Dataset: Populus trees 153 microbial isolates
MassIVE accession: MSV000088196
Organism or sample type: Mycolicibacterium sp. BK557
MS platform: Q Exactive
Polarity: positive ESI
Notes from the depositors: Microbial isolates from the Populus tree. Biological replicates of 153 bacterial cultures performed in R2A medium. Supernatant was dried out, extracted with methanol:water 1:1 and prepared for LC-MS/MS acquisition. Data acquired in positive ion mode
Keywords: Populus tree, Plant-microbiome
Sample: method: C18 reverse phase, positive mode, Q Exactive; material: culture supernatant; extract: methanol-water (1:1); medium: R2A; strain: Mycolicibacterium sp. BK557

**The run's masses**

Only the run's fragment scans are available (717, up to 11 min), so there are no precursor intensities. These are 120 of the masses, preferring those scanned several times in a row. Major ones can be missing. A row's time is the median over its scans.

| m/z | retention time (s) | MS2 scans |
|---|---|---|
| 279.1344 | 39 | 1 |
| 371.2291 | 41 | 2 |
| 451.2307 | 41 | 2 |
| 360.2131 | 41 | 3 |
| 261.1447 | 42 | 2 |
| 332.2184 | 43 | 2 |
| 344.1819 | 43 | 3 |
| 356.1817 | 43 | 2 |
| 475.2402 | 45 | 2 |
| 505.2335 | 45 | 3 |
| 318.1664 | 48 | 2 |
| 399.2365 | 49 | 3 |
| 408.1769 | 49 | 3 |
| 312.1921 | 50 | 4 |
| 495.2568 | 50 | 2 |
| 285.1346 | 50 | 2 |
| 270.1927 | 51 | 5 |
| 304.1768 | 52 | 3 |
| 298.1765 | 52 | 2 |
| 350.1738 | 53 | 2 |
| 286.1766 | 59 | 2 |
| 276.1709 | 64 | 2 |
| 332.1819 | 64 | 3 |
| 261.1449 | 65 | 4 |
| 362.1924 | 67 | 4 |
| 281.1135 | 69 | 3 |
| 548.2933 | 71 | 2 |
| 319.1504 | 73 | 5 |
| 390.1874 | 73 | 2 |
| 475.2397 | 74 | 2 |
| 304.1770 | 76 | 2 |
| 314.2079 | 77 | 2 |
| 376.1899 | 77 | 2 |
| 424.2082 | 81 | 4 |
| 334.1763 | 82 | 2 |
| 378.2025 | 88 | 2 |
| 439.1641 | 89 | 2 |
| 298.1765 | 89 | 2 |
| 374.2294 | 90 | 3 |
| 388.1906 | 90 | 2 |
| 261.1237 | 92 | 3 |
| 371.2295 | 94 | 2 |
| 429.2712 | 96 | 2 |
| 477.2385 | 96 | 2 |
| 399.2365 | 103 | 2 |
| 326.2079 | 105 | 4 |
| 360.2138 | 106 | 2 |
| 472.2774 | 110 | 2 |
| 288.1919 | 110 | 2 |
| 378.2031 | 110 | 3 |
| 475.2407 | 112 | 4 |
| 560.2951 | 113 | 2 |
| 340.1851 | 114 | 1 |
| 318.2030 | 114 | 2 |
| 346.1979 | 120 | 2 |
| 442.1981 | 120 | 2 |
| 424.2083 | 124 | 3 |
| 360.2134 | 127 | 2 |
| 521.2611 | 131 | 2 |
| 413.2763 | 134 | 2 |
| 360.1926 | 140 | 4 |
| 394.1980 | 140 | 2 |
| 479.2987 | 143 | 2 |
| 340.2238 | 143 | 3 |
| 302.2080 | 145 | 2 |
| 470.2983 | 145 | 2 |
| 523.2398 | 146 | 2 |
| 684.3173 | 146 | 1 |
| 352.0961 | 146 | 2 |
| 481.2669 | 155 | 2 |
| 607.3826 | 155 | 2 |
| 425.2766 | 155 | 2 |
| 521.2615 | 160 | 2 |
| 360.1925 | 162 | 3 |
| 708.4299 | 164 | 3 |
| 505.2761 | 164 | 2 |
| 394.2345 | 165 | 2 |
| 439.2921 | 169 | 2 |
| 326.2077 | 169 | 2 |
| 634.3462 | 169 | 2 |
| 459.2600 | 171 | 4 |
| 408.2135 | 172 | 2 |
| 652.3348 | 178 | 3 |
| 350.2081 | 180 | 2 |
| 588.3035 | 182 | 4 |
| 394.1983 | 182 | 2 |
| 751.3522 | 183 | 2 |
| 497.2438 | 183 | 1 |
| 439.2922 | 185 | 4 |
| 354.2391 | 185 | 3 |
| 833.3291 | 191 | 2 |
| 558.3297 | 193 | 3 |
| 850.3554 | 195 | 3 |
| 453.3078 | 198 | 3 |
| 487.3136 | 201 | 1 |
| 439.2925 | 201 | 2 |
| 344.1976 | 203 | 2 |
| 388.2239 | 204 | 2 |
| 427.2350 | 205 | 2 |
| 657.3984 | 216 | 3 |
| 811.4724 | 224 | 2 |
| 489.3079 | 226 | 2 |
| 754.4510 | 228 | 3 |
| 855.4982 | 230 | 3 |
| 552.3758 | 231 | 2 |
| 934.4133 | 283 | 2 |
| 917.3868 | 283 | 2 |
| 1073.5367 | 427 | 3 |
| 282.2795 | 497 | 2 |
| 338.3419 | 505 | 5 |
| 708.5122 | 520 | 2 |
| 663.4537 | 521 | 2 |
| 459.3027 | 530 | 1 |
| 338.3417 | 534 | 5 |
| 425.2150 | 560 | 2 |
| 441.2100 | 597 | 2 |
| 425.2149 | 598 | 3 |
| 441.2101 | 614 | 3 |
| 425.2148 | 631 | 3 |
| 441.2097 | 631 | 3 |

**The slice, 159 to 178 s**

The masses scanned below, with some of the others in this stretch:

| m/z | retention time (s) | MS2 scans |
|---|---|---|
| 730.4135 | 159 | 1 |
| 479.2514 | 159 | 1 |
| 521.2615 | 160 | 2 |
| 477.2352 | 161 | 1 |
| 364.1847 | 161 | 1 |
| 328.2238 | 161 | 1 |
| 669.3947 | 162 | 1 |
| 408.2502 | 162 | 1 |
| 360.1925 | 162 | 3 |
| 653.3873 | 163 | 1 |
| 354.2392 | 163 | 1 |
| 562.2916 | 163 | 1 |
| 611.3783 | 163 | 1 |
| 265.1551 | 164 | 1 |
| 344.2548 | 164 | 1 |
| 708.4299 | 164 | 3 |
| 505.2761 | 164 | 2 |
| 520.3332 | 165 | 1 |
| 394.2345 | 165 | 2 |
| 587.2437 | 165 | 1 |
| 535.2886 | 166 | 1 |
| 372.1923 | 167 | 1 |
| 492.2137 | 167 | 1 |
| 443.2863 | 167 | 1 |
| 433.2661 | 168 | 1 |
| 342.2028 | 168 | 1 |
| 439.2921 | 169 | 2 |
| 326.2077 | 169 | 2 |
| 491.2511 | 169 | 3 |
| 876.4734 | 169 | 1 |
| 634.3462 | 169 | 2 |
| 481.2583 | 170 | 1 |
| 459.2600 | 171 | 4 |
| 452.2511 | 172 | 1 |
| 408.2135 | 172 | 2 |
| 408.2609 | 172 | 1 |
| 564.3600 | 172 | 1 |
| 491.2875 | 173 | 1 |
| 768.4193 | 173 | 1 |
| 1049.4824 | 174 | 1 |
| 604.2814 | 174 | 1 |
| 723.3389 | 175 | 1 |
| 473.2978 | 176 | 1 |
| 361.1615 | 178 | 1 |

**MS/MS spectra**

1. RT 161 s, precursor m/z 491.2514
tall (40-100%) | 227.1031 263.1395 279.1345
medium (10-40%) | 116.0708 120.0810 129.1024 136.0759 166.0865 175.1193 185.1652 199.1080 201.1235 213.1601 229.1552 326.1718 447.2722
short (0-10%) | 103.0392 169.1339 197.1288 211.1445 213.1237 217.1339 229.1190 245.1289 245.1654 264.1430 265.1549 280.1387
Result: Ion C24H35N4O7+, likely [M+H]+ of C24H34N4O7; structure open. (p = 0.77).
Peak formulas, by exact mass: 326.1718 C15H24N3O5+; 279.1345 C14H19N2O4+; 265.1549 C14H21N2O3+; 263.1395 C14H19N2O3+; 245.1654 C15H21N2O+; 245.1289 C14H17N2O2+; 229.1552 C11H21N2O3+; 229.1190 C10H17N2O4+; 227.1031 C10H15N2O4+; 217.1339 C13H17N2O+; 213.1601 C11H21N2O2+; 213.1237 C10H17N2O3+; 211.1445 C11H19N2O2+; 201.1235 C9H17N2O3+; 199.1080 C9H15N2O3+; 197.1288 C10H17N2O2+; 185.1652 C10H21N2O+; 175.1193 C6H15N4O2+; 169.1339 C9H17N2O+; 166.0865 C9H12NO2+; 136.0759 C8H10NO+; 116.0708 C5H10NO2+; 103.0392 C4H7O3+

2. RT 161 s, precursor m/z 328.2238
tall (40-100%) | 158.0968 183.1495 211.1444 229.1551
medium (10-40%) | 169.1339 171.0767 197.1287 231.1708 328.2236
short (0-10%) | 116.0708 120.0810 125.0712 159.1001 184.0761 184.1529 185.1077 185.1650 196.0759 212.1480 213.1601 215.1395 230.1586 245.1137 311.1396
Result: Ion C16H30N3O4+, likely [M+H]+ of C16H29N3O4; structure open. (p = 0.96). Likely class: Carboxylic acids and derivatives.
Ranked candidates for C16H29N3O4 [M+H]+: Diprotin B, CC(C)CC(NC(=O)C1CCCN1C(=O)C(N)C(C)C)C(=O)O, p=19%; CCC(C)C(NC(=O)C1CCCN1C(=O)C(N)C(C)C)C(=O)O, p=9%; something else, p=72%
Peak formulas, by exact mass: 328.2236 C16H30N3O4+ precursor; 231.1708 C11H23N2O3+ (loss of C5H7NO); 229.1551 C11H21N2O3+ (loss of C5H9NO); 215.1395 C10H19N2O3+; 211.1444 C11H19N2O2+; 197.1287 C10H17N2O2+; 185.1650 C10H21N2O+; 183.1495 C10H19N2O+; 171.0767 C7H11N2O3+; 169.1339 C9H17N2O+; 158.0968 C11H12N+; 125.0712 C6H9N2O+; 116.0708 C5H10NO2+

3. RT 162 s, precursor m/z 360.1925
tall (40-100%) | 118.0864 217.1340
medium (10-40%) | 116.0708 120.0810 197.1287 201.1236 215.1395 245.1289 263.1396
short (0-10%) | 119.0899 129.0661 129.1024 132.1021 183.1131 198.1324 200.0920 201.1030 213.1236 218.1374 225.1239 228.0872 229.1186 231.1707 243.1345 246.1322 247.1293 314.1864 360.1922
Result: Tentatively Pro-Phe-Pro, O=C(NC(Cc1ccccc1)C(=O)N1CCCC1C(=O)O)C1CCCN1 or a related isomer (C19H25N3O4, [M+H]+). (p = 0.51). Likely class: Polypeptides.
Ranked candidates for C19H25N3O4 [M+H]+: Pro-Phe-Pro, O=C(NC(Cc1ccccc1)C(=O)N1CCCC1C(=O)O)C1CCCN1, p=28%; Phe-Pro-Pro, NC(Cc1ccccc1)C(=O)N1CCCC1C(=O)N1CCCC1C(=O)O, p=22%; something else, p=50%
Peak formulas, by exact mass: 360.1922 C19H26N3O4+ precursor; 263.1396 C14H19N2O3+ (loss of C5H7NO); 245.1289 C14H17N2O2+; 229.1186 C10H17N2O4+; 225.1239 C11H17N2O3+; 217.1340 C13H17N2O+; 215.1395 C10H19N2O3+; 213.1236 C10H17N2O3+; 201.1236 C9H17N2O3+; 201.1030 C12H13N2O+; 200.0920 C9H14NO4+; 197.1287 C10H17N2O2+; 183.1131 C9H15N2O2+; 132.1021 C6H14NO2+; 118.0864 C5H12NO2+; 116.0708 C5H10NO2+

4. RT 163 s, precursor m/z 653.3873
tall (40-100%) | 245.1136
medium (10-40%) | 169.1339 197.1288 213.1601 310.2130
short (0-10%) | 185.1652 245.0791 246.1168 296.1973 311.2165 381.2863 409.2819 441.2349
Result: Tentatively CC(C)CC(NC(=O)C(N)C(C)C)C(=O)N1CCCC1C(=O)NC(C(=O)N1CCCC1C(=O)NC(CCC(=O)O)C(=O)O)C(C)C or a related isomer (C31H52N6O9, [M+H]+). (p = 0.57).
Peak formulas, by exact mass: 441.2349 C20H33N4O7+; 310.2130 C16H28N3O3+; 245.1136 C10H17N2O5+; 213.1601 C11H21N2O2+; 197.1288 C10H17N2O2+; 185.1652 C10H21N2O+; 169.1339 C9H17N2O+

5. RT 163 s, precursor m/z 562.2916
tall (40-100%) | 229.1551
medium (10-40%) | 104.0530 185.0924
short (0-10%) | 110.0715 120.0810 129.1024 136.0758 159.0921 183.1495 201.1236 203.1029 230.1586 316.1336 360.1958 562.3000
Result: Ion C24H44N5O8S+, likely [M+H]+ of C24H43N5O8S; structure open. (p = 0.89).
Peak formulas, by exact mass: 360.1958 C16H30N3O4S+; 229.1551 C11H21N2O3+; 203.1029 C8H15N2O4+; 185.0924 C8H13N2O3+; 104.0530 C4H10NS+

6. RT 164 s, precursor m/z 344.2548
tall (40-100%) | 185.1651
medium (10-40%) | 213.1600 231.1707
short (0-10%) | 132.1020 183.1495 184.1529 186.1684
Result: Tentatively Ile-Val-Leu, CCC(C)C(N)C(=O)NC(C(=O)NC(CC(C)C)C(=O)O)C(C)C or a related isomer (C17H33N3O4, [M+H]+). (p = 0.50). Likely class: Polypeptides.
Peak formulas, by exact mass: 231.1707 C11H23N2O3+; 213.1600 C11H21N2O2+; 185.1651 C10H21N2O+

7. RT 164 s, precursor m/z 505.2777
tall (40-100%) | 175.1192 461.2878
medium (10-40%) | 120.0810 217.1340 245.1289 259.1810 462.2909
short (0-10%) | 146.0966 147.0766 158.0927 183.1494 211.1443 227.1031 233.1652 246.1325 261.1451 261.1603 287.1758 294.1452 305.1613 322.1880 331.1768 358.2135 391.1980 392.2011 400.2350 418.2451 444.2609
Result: Tentative composition C24H37N6O6+. (p = 0.76).
Peak formulas, by exact mass: 461.2878 C23H37N6O4+ (loss of CO2); 444.2609 C23H34N5O4+ (loss of CH3NO2); 400.2350 C21H30N5O3+; 391.1980 C19H27N4O5+; 358.2135 C20H28N3O3+; 331.1768 C17H23N4O3+; 322.1880 C15H24N5O3+; 294.1452 C14H20N3O4+; 287.1758 C17H23N2O2+; 261.1603 C15H21N2O2+; 259.1810 C16H23N2O+; 245.1289 C14H17N2O2+; 233.1652 C14H21N2O+; 217.1340 C13H17N2O+; 211.1443 C11H19N2O2+; 183.1494 C10H19N2O+; 175.1192 C6H15N4O2+; 158.0927 C6H12N3O2+; 147.0766 C5H11N2O3+; 146.0966 C10H12N+

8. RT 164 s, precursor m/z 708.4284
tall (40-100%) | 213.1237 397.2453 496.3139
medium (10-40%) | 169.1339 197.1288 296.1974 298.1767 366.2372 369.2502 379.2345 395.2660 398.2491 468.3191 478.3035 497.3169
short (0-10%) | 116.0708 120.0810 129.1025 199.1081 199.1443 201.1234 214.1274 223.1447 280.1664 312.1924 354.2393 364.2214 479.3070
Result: [M+H]+ of C34H57N7O9; probably CC(C)C(NC(=O)C(NC(=O)C1CCCN1C(=O)C(N)C(C)O)C(C)C)C(=O)NC(C(=O)N1CCCC1C(=O)N1CCCC1C(=O)O)C(C)C or a near isomer. (p = 0.79). Likely class: Polypeptides.
Peak formulas, by exact mass: 496.3139 C24H42N5O6+; 478.3035 C24H40N5O5+; 468.3191 C23H42N5O5+; 397.2453 C19H33N4O5+; 395.2660 C20H35N4O4+; 369.2502 C18H33N4O4+; 296.1974 C15H26N3O3+; 280.1664 C14H22N3O3+; 223.1447 C12H19N2O2+; 213.1237 C10H17N2O3+; 201.1234 C9H17N2O3+; 199.1443 C10H19N2O2+; 199.1081 C9H15N2O3+; 197.1288 C10H17N2O2+; 169.1339 C9H17N2O+; 116.0708 C5H10NO2+

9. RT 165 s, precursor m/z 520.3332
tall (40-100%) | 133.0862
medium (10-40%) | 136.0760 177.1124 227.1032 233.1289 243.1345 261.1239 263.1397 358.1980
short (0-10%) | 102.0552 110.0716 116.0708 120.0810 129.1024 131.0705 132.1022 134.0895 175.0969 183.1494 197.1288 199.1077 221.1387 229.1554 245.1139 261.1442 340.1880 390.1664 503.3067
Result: [M+NH4]+ of C22H46O12; probably undecaethylene glycol, OCCOCCOCCOCCOCCOCCOCCOCCOCCOCCOCCO or a near isomer. (p = 0.78). Likely class: Organooxygen compounds.
Ranked candidates for C22H46O12 [M+NH4]+: undecaethylene glycol, OCCOCCOCCOCCOCCOCCOCCOCCOCCOCCOCCO, p=39%; something else, p=61%
Peak formulas, by exact mass: 221.1387 C10H21O5+; 177.1124 C8H17O4+; 133.0862 C6H13O3+; 131.0705 C6H11O3+

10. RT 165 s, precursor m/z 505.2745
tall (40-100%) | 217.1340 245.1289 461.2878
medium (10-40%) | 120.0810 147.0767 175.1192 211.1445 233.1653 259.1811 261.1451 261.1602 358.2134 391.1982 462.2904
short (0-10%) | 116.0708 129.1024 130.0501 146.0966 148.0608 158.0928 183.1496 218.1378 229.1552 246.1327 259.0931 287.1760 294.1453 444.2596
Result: Tentative composition C24H37N6O6+. (p = 0.76).
Peak formulas, by exact mass: 461.2878 C23H37N6O4+ (loss of CO2); 444.2596 C23H34N5O4+ (loss of CH3NO2); 391.1982 C19H27N4O5+; 358.2134 C20H28N3O3+; 294.1453 C14H20N3O4+; 287.1760 C17H23N2O2+; 261.1602 C15H21N2O2+; 259.1811 C16H23N2O+; 245.1289 C14H17N2O2+; 233.1653 C14H21N2O+; 229.1552 C11H21N2O3+; 217.1340 C13H17N2O+; 211.1445 C11H19N2O2+; 183.1496 C10H19N2O+; 175.1192 C6H15N4O2+; 158.0928 C6H12N3O2+; 148.0608 C5H10NO4+; 147.0767 C5H11N2O3+; 146.0966 C10H12N+; 130.0501 C5H8NO3+; 116.0708 C5H10NO2+

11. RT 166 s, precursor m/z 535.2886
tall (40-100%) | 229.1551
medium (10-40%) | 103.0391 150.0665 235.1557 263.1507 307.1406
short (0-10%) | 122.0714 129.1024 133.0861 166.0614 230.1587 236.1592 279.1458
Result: Fragments with one fitting formula: 133.0861 C6H13O3+, 103.0391 C4H7O3+.

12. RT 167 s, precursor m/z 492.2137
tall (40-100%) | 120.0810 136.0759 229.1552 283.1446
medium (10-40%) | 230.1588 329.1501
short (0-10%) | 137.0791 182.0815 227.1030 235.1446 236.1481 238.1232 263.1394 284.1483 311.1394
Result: Tentatively Tyr-Phe-Tyr, NC(Cc1ccc(O)cc1)C(=O)NC(Cc1ccccc1)C(=O)NC(Cc1ccc(O)cc1)C(=O)O or a related isomer (C27H29N3O6, [M+H]+). (p = 0.52). Likely class: Polypeptides.
Ranked candidates for C27H29N3O6 [M+H]+: Tyr-Phe-Tyr, NC(Cc1ccc(O)cc1)C(=O)NC(Cc1ccccc1)C(=O)NC(Cc1ccc(O)cc1)C(=O)O, p=27%; Phe-Tyr-Tyr, NC(Cc1ccccc1)C(=O)NC(Cc1ccc(O)cc1)C(=O)NC(Cc1ccc(O)cc1)C(=O)O, p=9%; something else, p=64%
Peak formulas, by exact mass: 329.1501 C18H21N2O4+; 311.1394 C18H19N2O3+; 283.1446 C17H19N2O2+; 235.1446 C13H19N2O2+; 229.1552 C11H21N2O3+; 182.0815 C9H12NO3+; 136.0759 C8H10NO+

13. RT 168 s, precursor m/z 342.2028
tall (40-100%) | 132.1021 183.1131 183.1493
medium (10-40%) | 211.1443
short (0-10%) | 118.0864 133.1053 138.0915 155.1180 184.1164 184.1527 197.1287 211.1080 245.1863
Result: Ion C16H28N3O5+, likely [M+H]+ of C16H27N3O5; structure open. (p = 0.80).
Peak formulas, by exact mass: 245.1863 C12H25N2O3+ (loss of C4H3NO2); 211.1443 C11H19N2O2+; 211.1080 C10H15N2O3+; 183.1493 C10H19N2O+; 183.1131 C9H15N2O2+; 132.1021 C6H14NO2+

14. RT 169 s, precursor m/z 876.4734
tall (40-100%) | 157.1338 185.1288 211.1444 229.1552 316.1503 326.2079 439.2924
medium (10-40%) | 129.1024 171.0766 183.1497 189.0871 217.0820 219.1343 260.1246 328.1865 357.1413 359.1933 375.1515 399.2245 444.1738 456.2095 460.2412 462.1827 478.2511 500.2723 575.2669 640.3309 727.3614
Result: Fragments with one fitting formula: 171.0766 C7H11N2O3+, 157.1338 C8H17N2O+.

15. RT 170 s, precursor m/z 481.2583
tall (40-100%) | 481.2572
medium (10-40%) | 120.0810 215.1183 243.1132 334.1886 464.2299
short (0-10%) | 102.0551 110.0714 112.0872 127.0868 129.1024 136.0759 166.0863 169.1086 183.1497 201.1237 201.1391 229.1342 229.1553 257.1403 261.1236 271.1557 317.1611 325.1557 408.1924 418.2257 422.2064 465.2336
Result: Tentative composition C25H33N6O4+. (p = 0.76).
Peak formulas, by exact mass: 481.2572 C25H33N6O4+ precursor; 464.2299 C25H30N5O4+ (loss of NH3); 418.2257 C24H28N5O2+ (loss of CH5NO2); 408.1924 C23H26N3O4+ (loss of C2H7N3); 334.1886 C16H24N5O3+; 325.1557 C19H21N2O3+; 317.1611 C16H21N4O3+; 271.1557 C15H19N4O+; 261.1236 C14H17N2O3+; 257.1403 C14H17N4O+; 243.1132 C14H15N2O2+; 229.1553 C11H21N2O3+; 229.1342 C14H17N2O+; 215.1183 C13H15N2O+; 201.1391 C13H17N2+; 201.1237 C9H17N2O3+; 183.1497 C10H19N2O+; 169.1086 C7H13N4O+; 166.0863 C9H12NO2+; 136.0759 C8H10NO+; 127.0868 C6H11N2O+; 112.0872 C5H10N3+; 110.0714 C5H8N3+; 102.0551 C4H8NO2+

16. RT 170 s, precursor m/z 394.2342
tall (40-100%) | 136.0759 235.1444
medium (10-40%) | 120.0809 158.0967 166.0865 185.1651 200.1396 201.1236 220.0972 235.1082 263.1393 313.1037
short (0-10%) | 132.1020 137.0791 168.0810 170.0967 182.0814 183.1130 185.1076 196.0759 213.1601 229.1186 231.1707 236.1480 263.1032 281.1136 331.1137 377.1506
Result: Tentatively Tyr-Val-Leu, CC(C)CC(NC(=O)C(NC(=O)C(N)Cc1ccc(O)cc1)C(C)C)C(=O)O or a related isomer (C20H31N3O5, [M+H]+). (p = 0.51).
Peak formulas, by exact mass: 281.1136 C13H17N2O5+; 263.1393 C14H19N2O3+; 235.1444 C13H19N2O2+; 235.1082 C12H15N2O3+; 231.1707 C11H23N2O3+; 229.1186 C10H17N2O4+; 220.0972 C12H14NO3+; 201.1236 C9H17N2O3+; 200.1396 C9H18N3O2+; 185.1651 C10H21N2O+; 185.1076 C12H13N2+; 183.1130 C9H15N2O2+; 182.0814 C9H12NO3+; 166.0865 C9H12NO2+; 158.0967 C11H12N+; 136.0759 C8H10NO+

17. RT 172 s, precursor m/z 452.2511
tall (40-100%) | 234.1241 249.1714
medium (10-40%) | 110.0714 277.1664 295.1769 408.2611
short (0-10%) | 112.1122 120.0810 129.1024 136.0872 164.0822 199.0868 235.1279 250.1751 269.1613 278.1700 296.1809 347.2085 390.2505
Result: Tentative composition C21H34N5O6+. (p = 0.60).
Peak formulas, by exact mass: 408.2611 C20H34N5O4+ (loss of CO2); 347.2085 C18H27N4O3+; 295.1769 C14H23N4O3+; 277.1664 C14H21N4O2+; 269.1613 C12H21N4O3+; 249.1714 C13H21N4O+; 234.1241 C12H16N3O2+; 136.0872 C7H10N3+; 110.0714 C5H8N3+

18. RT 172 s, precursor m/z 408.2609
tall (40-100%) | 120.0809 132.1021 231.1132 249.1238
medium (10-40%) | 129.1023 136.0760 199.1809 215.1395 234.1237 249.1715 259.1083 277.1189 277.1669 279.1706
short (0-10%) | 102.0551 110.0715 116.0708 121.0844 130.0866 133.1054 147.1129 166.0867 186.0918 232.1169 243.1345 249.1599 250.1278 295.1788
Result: Ion C20H34N5O4+, likely [M+H]+ of C20H33N5O4; structure open. This scan alone may not settle the call. (p = 0.80).
Peak formulas, by exact mass: 279.1706 C15H23N2O3+; 277.1669 C14H21N4O2+; 277.1189 C14H17N2O4+; 249.1715 C13H21N4O+; 249.1599 C14H21N2O2+; 249.1238 C13H17N2O3+; 243.1345 C11H19N2O4+; 234.1237 C12H16N3O2+; 231.1132 C13H15N2O2+; 215.1395 C10H19N2O3+; 199.1809 C11H23N2O+; 186.0918 C12H12NO+; 166.0867 C9H12NO2+; 147.1129 C6H15N2O2+; 136.0760 C8H10NO+; 132.1021 C6H14NO2+; 130.0866 C6H12NO2+; 116.0708 C5H10NO2+; 110.0715 C5H8N3+; 102.0551 C4H8NO2+

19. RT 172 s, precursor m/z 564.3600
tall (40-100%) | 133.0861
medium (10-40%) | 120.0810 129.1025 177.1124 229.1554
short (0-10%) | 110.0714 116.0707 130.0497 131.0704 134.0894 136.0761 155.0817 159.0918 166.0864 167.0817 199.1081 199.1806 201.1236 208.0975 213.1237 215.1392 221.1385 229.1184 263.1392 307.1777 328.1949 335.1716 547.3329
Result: [M+NH4]+ of C24H50O13, probably dodecaethylene glycol, OCCOCCOCCOCCOCCOCCOCCOCCOCCOCCOCCOCCO. (p = 0.83). Likely class: Organooxygen compounds.
Ranked candidates for C24H50O13 [M+NH4]+: dodecaethylene glycol, OCCOCCOCCOCCOCCOCCOCCOCCOCCOCCOCCOCCO, p=83%; OCCOCCOCCOCCOCCOCCCCOCCOCCOCCOCCOCCOO, p=5%; something else, p=12%
Peak formulas, by exact mass: 547.3329 C24H51O13+ (loss of NH3); 221.1385 C10H21O5+ from *CCOCCOCCOCCOCCO; 208.0975 C11H14NO3+; 177.1124 C8H17O4+ from *CCOCCOCCOCCO; 166.0864 C9H12NO2+; 133.0861 C6H13O3+ from *CCOCCOCCO; 131.0704 C6H11O3+

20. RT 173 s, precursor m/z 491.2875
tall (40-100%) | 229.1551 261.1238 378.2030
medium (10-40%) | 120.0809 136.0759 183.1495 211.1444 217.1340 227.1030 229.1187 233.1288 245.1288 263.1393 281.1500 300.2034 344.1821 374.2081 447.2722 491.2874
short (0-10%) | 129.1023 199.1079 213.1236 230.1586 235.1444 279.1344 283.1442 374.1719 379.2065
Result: Ion C25H39N4O6+, likely [M+H]+ of C25H38N4O6; structure open. (p = 0.82).
Peak formulas, by exact mass: 491.2874 C25H39N4O6+ precursor; 447.2722 C24H37N3O5+•; 378.2030 C19H28N3O5+; 374.2081 C20H28N3O4+; 374.1719 C19H24N3O5+; 344.1821 C15H26N3O6+; 283.1442 C17H19N2O2+; 281.1500 C14H21N2O4+; 279.1344 C14H19N2O4+; 263.1393 C14H19N2O3+; 261.1238 C14H17N2O3+; 245.1288 C14H17N2O2+; 235.1444 C13H19N2O2+; 233.1288 C13H17N2O2+; 229.1551 C11H21N2O3+; 229.1187 C10H17N2O4+; 227.1030 C10H15N2O4+; 217.1340 C13H17N2O+; 213.1236 C10H17N2O3+; 211.1444 C11H19N2O2+; 199.1079 C9H15N2O3+; 183.1495 C10H19N2O+; 136.0759 C8H10NO+

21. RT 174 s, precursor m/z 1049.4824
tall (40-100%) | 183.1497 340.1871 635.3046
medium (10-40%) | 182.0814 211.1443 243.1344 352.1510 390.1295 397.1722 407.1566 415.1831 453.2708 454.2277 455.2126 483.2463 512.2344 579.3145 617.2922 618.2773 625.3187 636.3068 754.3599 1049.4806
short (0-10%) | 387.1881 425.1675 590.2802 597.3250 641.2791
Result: No annotation.

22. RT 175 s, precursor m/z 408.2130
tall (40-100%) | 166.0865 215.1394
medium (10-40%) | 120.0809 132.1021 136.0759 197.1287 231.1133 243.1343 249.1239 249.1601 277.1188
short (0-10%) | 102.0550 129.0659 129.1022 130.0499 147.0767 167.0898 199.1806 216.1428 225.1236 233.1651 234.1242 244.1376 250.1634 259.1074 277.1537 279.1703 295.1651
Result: Tentatively Glu-Leu-Phe, CC(C)CC(NC(=O)C(N)CCC(=O)O)C(=O)NC(Cc1ccccc1)C(=O)O or a related isomer (C20H29N3O6, [M+H]+). (p = 0.52). Likely class: Polypeptides.
Ranked candidates for C20H29N3O6 [M+H]+: Glu-Leu-Phe, CC(C)CC(NC(=O)C(N)CCC(=O)O)C(=O)NC(Cc1ccccc1)C(=O)O, p=27%; something else, p=73%
Peak formulas, by exact mass: 295.1651 C15H23N2O4+; 277.1188 C14H17N2O4+; 249.1601 C14H21N2O2+; 249.1239 C13H17N2O3+; 243.1343 C11H19N2O4+; 231.1133 C13H15N2O2+; 225.1236 C11H17N2O3+; 215.1394 C10H19N2O3+; 197.1287 C10H17N2O2+; 166.0865 C9H12NO2+; 136.0759 C8H10NO+; 132.1021 C6H14NO2+; 102.0550 C4H8NO2+

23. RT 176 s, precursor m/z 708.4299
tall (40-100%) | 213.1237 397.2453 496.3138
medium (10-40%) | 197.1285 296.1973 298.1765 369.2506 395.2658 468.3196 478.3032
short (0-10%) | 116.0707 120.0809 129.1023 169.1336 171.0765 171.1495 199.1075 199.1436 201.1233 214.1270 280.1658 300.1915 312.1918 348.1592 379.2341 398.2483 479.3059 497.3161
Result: [M+H]+ of C34H57N7O9; probably CC(C)C(NC(=O)C(NC(=O)C1CCCN1C(=O)C(N)C(C)O)C(C)C)C(=O)NC(C(=O)N1CCCC1C(=O)N1CCCC1C(=O)O)C(C)C or a near isomer. (p = 0.79). Likely class: Polypeptides.
Peak formulas, by exact mass: 496.3138 C24H42N5O6+; 397.2453 C19H33N4O5+; 369.2506 C18H33N4O4+; 348.1592 C22H22NO3+; 312.1918 C15H26N3O4+; 300.1915 C14H26N3O4+; 298.1765 C14H24N3O4+; 296.1973 C15H26N3O3+; 280.1658 C14H22N3O3+; 213.1237 C10H17N2O3+; 201.1233 C9H17N2O3+; 199.1075 C9H15N2O3+; 197.1285 C10H17N2O2+; 171.0765 C7H11N2O3+; 169.1336 C9H17N2O+; 116.0707 C5H10NO2+

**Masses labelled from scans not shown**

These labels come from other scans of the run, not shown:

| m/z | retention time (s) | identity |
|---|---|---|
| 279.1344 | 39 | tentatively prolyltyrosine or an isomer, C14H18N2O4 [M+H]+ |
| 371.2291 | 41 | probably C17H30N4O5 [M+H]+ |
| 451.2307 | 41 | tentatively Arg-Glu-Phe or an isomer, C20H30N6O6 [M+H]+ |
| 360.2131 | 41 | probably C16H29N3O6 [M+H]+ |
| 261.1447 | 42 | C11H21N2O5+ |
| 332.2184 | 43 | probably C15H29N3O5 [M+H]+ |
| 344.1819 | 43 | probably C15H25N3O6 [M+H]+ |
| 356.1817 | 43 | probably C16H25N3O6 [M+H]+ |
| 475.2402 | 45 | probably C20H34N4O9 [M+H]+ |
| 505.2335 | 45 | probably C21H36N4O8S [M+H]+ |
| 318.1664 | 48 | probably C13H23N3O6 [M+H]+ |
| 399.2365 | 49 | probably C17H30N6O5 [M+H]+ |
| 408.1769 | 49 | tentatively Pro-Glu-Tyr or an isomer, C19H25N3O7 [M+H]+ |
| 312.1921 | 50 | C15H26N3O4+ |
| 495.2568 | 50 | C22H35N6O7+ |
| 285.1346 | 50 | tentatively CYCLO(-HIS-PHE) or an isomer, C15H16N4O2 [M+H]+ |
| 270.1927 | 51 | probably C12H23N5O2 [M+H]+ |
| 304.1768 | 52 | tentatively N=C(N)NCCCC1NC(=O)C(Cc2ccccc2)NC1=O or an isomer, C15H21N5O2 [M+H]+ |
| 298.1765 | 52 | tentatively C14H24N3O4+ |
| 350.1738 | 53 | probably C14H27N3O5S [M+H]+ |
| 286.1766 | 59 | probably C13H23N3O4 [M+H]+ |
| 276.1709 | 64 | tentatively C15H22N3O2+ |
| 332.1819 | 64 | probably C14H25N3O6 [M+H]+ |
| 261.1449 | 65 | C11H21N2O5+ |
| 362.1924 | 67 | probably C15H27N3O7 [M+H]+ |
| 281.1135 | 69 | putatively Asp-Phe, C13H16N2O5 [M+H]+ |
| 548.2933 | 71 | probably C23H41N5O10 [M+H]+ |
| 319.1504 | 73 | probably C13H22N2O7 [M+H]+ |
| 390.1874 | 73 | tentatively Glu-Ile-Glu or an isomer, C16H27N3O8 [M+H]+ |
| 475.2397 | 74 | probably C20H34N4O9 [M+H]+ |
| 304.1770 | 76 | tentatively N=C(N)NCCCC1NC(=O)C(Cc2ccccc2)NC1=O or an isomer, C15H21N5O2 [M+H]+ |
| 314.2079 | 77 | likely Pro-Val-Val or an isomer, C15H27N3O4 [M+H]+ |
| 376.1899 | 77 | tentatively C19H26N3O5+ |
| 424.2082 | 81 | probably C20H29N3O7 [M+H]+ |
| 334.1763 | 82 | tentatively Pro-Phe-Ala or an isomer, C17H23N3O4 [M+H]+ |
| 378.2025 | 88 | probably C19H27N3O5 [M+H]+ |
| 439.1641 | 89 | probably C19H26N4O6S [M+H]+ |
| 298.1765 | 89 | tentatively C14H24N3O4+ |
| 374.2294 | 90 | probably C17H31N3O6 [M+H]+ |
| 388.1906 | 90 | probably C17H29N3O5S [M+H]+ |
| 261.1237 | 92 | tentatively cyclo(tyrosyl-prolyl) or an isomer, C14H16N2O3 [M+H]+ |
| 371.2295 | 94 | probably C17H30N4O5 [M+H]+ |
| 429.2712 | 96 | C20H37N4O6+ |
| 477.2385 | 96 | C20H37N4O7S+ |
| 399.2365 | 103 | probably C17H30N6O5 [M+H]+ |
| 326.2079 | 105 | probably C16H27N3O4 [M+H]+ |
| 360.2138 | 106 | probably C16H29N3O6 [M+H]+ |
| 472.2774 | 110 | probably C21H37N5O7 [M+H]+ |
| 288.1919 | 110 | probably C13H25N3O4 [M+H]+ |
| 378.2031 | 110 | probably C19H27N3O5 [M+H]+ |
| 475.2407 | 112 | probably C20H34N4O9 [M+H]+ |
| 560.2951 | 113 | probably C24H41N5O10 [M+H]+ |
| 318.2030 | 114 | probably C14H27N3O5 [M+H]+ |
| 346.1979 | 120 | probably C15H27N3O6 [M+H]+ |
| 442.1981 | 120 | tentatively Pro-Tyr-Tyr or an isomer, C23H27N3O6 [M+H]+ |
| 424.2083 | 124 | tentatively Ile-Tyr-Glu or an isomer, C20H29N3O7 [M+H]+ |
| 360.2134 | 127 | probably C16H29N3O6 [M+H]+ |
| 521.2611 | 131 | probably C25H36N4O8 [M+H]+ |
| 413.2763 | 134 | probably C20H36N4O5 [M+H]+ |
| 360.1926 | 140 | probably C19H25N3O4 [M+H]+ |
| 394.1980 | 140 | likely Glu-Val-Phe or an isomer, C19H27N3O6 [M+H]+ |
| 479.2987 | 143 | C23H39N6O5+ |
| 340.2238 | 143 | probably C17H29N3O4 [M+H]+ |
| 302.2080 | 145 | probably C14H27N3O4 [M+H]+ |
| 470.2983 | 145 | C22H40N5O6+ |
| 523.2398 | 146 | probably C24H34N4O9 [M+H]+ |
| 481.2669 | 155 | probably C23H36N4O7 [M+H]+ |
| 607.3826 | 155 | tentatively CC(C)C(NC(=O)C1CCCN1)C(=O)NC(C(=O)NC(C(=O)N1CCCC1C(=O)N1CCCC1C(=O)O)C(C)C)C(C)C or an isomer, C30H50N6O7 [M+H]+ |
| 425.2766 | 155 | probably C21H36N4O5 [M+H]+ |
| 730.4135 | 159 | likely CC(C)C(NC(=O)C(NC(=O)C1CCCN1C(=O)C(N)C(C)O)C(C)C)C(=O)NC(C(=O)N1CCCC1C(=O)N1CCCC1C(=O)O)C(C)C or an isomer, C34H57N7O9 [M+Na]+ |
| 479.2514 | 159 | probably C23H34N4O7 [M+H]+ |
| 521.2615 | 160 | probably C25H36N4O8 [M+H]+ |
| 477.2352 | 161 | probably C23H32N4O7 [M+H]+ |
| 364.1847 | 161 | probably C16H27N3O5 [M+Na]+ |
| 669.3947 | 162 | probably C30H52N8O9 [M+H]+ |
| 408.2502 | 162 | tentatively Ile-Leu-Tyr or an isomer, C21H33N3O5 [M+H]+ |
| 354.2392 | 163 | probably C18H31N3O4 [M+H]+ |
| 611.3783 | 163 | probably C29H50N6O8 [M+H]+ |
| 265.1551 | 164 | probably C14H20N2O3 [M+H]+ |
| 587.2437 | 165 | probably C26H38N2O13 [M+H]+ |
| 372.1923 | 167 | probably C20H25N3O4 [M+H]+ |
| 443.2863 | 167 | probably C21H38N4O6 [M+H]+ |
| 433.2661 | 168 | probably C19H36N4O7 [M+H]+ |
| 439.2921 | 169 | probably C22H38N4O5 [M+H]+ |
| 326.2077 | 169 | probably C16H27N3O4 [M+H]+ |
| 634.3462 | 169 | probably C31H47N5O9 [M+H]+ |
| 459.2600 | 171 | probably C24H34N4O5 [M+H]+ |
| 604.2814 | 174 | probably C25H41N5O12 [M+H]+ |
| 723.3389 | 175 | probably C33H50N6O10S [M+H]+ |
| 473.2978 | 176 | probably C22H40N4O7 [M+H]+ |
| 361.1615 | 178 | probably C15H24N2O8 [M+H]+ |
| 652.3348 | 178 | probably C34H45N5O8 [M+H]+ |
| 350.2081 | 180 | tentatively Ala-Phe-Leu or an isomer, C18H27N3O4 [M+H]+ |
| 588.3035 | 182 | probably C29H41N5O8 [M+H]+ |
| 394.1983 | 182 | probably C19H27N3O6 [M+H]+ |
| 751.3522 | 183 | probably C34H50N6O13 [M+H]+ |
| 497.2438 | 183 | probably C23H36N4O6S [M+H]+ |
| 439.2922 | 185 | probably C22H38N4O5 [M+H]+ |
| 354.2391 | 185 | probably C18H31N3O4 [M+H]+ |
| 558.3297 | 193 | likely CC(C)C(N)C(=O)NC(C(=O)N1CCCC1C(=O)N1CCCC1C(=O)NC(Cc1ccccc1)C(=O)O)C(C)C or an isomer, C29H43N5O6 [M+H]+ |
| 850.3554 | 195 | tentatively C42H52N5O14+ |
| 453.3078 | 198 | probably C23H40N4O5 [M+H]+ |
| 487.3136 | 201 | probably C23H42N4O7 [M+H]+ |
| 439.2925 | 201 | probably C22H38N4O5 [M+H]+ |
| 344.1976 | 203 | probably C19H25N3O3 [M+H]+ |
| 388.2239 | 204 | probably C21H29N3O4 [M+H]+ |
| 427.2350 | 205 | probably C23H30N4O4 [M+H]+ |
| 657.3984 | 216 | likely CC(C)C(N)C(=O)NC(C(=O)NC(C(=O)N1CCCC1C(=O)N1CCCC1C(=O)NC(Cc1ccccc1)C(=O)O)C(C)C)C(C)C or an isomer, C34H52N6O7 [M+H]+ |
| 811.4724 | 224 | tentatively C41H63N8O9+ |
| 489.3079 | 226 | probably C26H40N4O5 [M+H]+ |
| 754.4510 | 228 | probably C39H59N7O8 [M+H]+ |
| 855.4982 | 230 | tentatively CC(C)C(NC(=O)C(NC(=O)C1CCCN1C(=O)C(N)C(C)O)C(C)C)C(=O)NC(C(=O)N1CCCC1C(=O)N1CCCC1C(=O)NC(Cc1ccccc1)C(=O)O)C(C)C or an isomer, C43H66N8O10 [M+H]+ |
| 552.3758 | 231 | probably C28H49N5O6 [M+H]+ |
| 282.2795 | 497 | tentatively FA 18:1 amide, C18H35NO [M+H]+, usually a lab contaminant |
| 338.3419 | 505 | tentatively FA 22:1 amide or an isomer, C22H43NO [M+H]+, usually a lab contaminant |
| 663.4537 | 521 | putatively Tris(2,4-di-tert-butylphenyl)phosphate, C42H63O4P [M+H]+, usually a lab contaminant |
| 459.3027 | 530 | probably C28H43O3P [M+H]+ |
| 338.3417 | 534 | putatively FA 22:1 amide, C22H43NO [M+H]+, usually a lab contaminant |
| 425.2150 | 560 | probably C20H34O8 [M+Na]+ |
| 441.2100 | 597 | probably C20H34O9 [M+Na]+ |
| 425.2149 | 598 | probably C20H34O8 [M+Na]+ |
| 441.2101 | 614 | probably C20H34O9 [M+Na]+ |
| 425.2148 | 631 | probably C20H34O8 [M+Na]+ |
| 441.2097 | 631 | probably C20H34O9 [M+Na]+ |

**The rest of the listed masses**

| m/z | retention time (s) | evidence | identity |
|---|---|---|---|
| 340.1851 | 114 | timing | probably [M+Na]+ of the molecule that gives 318.2030 (C14H27N3O5) |
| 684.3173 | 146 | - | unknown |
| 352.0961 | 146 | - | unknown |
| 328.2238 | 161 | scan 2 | probably C16H29N3O4 [M+H]+ |
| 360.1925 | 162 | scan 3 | tentatively Pro-Phe-Pro or an isomer, C19H25N3O4 [M+H]+ |
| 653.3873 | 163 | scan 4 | tentatively CC(C)CC(NC(=O)C(N)C(C)C)C(=O)N1CCCC1C(=O)NC(C(=O)N1CCCC1C(=O)NC(CCC(=O)O)C(=O)O)C(C)C or an isomer, C31H52N6O9 [M+H]+ |
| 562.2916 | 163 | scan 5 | probably C24H43N5O8S [M+H]+ |
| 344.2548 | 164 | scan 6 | tentatively Ile-Val-Leu or an isomer, C17H33N3O4 [M+H]+ |
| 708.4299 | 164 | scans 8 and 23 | likely CC(C)C(NC(=O)C(NC(=O)C1CCCN1C(=O)C(N)C(C)O)C(C)C)C(=O)NC(C(=O)N1CCCC1C(=O)N1CCCC1C(=O)O)C(C)C or an isomer, C34H57N7O9 [M+H]+ |
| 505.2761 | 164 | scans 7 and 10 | tentatively C24H37N6O6+ |
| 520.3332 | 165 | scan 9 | likely undecaethylene glycol or an isomer, C22H46O12 [M+NH4]+, usually a lab contaminant |
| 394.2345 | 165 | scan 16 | tentatively Tyr-Val-Leu or an isomer, C20H31N3O5 [M+H]+ |
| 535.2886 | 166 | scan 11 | unknown |
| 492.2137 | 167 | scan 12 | tentatively Tyr-Phe-Tyr or an isomer, C27H29N3O6 [M+H]+ |
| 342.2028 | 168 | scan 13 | probably C16H27N3O5 [M+H]+ |
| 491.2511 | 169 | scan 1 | probably C24H34N4O7 [M+H]+ |
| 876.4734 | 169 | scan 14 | unknown |
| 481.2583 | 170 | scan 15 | tentatively C25H33N6O4+ |
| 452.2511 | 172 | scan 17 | tentatively C21H34N5O6+ |
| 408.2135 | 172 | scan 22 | tentatively Glu-Leu-Phe or an isomer, C20H29N3O6 [M+H]+ |
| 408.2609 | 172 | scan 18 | probably C20H33N5O4 [M+H]+ |
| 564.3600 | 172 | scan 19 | likely dodecaethylene glycol, C24H50O13 [M+NH4]+, usually a lab contaminant |
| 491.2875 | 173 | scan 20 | probably C25H38N4O6 [M+H]+ |
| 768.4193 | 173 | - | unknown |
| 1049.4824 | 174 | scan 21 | unknown |
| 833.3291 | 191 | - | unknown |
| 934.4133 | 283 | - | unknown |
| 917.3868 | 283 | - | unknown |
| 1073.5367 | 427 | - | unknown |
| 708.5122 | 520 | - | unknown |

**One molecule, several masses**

- At 114 s, 2 masses probably come from one molecule, C14H27N3O5: 318.2030 [M+H]+ and 340.1851 [M+Na]+.